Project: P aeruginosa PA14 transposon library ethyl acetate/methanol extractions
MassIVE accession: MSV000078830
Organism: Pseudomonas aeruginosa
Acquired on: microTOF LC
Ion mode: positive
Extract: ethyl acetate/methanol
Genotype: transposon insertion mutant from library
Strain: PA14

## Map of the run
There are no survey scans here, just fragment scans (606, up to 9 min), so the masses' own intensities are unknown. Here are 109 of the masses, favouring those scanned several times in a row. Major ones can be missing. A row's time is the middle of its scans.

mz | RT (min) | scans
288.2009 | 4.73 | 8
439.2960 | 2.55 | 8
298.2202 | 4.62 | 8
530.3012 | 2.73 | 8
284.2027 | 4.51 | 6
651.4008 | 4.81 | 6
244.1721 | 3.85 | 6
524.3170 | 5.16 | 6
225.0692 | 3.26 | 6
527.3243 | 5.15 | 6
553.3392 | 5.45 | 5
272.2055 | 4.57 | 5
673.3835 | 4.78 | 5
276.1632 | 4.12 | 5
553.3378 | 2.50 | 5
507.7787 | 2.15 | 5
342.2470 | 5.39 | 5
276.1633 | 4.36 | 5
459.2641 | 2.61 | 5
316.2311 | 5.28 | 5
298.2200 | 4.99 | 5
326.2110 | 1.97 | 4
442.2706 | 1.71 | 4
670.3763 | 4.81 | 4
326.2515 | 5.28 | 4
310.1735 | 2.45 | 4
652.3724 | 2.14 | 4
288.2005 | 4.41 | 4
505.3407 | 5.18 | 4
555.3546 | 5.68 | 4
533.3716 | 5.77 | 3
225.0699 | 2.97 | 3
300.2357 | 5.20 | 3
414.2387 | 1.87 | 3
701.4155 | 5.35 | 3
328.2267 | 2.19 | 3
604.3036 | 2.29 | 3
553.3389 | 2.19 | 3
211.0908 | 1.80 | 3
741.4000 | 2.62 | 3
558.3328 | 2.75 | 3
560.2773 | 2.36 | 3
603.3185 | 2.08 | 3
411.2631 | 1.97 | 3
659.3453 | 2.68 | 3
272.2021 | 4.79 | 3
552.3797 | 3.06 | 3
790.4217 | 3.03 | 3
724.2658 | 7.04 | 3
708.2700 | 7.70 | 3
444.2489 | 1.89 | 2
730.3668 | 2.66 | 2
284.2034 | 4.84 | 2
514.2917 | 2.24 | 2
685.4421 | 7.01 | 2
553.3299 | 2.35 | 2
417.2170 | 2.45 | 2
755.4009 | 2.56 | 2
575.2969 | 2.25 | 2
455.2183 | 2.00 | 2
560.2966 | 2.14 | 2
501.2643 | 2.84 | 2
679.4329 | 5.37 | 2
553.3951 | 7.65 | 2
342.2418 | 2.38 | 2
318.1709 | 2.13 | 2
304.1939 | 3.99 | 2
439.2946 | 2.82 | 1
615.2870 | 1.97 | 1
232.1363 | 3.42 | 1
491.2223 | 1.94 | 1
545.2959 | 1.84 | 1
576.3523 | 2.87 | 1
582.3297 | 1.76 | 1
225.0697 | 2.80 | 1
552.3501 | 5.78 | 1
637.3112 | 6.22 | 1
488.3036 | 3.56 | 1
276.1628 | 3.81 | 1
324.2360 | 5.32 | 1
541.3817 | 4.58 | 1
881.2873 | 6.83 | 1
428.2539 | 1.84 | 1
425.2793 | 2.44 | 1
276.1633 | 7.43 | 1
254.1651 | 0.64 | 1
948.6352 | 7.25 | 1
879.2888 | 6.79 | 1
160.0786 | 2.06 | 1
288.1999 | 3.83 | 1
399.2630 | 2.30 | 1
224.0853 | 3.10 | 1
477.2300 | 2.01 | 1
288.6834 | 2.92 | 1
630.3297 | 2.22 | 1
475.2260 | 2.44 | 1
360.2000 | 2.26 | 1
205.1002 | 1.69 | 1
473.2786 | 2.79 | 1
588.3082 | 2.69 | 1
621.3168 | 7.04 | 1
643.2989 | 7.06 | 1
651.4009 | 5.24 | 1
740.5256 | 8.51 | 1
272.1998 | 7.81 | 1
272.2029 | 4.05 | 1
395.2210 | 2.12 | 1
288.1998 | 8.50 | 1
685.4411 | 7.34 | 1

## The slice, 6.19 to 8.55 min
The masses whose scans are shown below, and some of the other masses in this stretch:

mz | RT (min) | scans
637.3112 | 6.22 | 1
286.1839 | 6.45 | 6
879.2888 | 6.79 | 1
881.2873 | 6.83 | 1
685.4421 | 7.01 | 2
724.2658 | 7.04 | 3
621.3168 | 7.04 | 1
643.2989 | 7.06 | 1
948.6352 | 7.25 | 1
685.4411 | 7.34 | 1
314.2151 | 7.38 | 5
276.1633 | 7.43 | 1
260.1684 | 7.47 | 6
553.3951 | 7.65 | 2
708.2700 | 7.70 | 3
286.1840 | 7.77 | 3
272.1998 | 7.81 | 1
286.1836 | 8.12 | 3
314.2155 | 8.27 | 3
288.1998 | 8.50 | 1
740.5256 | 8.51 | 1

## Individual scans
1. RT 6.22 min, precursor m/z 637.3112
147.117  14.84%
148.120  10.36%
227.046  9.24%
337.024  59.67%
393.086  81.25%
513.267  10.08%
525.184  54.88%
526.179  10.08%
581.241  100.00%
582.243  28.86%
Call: Best ion formula, uncertain: C33H51O8P2+. Estimated probability 0.58.
Candidates for C33H50O8P2 [M+H]+, with the chance of each: CC(C)(C)c1ccc(OP2(=O)OCC3(CO2)COP(=O)(Oc2ccc(C(C)(C)C)cc2C(C)(C)C)OC3)c(C(C)(C)C)c1, p=0.47; something else, p=0.53
Peak formulas, by exact mass: 147.117: C11H15+; 393.086: C15H23O8P2+; 525.184: C25H35O8P2+ (loss of C8H16); 581.241: C29H43O8P2+ (loss of C4H8)

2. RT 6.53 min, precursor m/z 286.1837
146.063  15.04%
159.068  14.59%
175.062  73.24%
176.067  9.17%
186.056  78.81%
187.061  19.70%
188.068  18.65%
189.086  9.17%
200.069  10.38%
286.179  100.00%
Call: Reads as calcium adduct ion (CaC15H29NNa+). Estimated probability 0.79.

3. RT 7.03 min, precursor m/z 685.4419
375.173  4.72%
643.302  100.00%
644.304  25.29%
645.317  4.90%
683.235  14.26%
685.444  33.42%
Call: Best ion formula, uncertain: C42H63NaO4P+. This ion alone may not settle the call. Much of the strong signal is not assigned to this ion.

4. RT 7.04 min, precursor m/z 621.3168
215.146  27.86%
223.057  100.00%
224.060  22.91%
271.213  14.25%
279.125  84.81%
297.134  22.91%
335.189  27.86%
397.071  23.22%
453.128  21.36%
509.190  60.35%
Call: Composition C33H51O7P2+; not identified further. This scan alone may not settle the call.

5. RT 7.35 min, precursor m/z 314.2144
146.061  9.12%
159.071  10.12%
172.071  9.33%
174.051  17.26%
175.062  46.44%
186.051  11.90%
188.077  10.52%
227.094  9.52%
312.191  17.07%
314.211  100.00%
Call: Likely metal adduct ion. Estimated probability 0.77.

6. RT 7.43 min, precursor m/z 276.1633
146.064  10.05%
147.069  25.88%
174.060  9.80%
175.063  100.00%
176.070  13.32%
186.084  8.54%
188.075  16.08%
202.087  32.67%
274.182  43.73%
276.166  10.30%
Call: Best ion formula, uncertain: C16H22NO3+. Estimated probability 0.67.
Peak formulas, by exact mass: 176.070: C10H10NO2+ (loss of C6H12O); 202.087: C12H12NO2+ (loss of C4H10O)

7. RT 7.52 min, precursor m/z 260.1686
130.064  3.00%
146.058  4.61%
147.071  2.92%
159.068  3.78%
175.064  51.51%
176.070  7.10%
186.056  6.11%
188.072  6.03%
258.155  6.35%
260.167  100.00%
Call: Likely formula C16H21NO2 ([M+H]+, ion C16H22NO2+). Estimated probability 0.76.
Candidates for C16H21NO2 [M+H]+, with the chance of each: 2-heptyl-3-hydroxy-4(1H)-Quinolone, CCCCCCCc1nc2ccccc2c(O)c1O, p=0.25; something else, p=0.75
Peak formulas, by exact mass: 130.064: C9H8N+ (loss of C7H14O2); 146.058: C9H8NO+ (loss of C7H14O); 176.070: C10H10NO2+ (loss of C6H12); 188.072: C11H10NO2+ (loss of C5H12); 260.167: C16H22NO2+ (precursor)

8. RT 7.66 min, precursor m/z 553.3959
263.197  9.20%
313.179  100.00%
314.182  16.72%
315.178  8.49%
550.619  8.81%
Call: Likely formula C30H58O5S ([M+Na]+, ion C30H58NaO5S+). Estimated probability 0.70.
Candidates for C30H58O5S [M+Na]+, with the chance of each: Didodecyl 3,3'-sulphinylbispropionate, CCCCCCCCCCCCOC(=O)CC[S+]([O-])CCC(=O)OCCCCCCCCCCCC, p=0.37; something else, p=0.63
Peak formulas, by exact mass: 263.197: C15H28NaO2+; 313.179: C15H30NaO3S+

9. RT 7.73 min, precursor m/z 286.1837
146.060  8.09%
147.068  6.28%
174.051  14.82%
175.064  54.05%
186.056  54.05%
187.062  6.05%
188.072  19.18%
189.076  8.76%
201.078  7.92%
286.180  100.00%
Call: Reads as calcium adduct ion (CaC17H28N+). Estimated probability 0.73.

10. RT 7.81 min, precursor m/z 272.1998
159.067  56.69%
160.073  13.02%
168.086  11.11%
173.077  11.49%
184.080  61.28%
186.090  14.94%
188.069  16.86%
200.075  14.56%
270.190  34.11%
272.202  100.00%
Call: Best ion formula, uncertain: C18H26NO+. This scan alone may not settle the call.

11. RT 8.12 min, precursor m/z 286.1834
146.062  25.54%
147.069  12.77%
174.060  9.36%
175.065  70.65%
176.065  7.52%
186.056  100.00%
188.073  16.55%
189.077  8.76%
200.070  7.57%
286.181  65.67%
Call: Reads as calcium adduct ion (CaC15H29NNa+). Estimated probability 0.79.

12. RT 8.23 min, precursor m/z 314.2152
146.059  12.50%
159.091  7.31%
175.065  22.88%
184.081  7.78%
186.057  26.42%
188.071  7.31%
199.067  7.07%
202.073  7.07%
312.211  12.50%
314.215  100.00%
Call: Best ion formula, uncertain: C20H28NO2+. This scan alone may not settle the call.

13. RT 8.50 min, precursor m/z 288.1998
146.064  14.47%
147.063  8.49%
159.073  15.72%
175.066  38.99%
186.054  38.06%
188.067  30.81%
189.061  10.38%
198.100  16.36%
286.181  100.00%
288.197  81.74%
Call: Reads as calcium adduct ion (CaC17H30N+). Estimated probability 0.56.

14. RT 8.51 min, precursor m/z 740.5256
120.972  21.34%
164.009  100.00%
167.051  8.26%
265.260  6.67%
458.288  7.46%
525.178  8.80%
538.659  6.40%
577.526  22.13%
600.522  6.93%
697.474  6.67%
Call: A weak lead: PE 34:1, C39H76NO8P, [M+Na]+. This scan alone may not settle the call. Estimated probability 0.60.
Peak formulas, by exact mass: 164.009: C2H8NNaO4P+; 167.051: C12H7O+; 458.288: C20H45NO8P+; 577.526: C34H74O4P+ (loss of C5H2NNaO4); 697.474: C37H71NaO8P+ (loss of C2H5N)

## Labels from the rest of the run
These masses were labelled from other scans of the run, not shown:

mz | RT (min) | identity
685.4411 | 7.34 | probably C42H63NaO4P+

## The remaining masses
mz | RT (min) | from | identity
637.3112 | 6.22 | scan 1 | tentatively C33H51O8P2+
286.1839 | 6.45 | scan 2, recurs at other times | probably a calcium adduct ion (perhaps background, or a peak's tail)
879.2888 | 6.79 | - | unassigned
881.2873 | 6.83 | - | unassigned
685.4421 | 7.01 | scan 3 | tentatively C42H63NaO4P+ (the spectrum may be mixed)
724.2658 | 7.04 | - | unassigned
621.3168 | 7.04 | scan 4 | probably C33H51O7P2+
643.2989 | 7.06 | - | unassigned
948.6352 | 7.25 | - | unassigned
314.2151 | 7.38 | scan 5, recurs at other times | probably a metal adduct ion (perhaps background, or a peak's tail)
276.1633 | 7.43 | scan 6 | tentatively C16H22NO3+
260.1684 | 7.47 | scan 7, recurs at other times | probably C16H21NO2 [M+H]+ (perhaps background, or a peak's tail)
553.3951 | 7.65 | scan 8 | probably C30H58O5S [M+Na]+
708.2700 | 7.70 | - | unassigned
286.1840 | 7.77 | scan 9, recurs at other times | probably a calcium adduct ion (perhaps background, or a peak's tail)
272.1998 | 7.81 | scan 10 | tentatively C18H26NO+
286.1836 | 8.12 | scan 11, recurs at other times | probably a calcium adduct ion (perhaps background, or a peak's tail)
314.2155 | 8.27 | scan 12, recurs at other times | tentatively C20H28NO2+ (perhaps background, or a peak's tail)
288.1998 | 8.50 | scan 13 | probably a calcium adduct ion
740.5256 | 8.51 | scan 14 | tentatively PE 34:1, C39H76NO8P [M+Na]+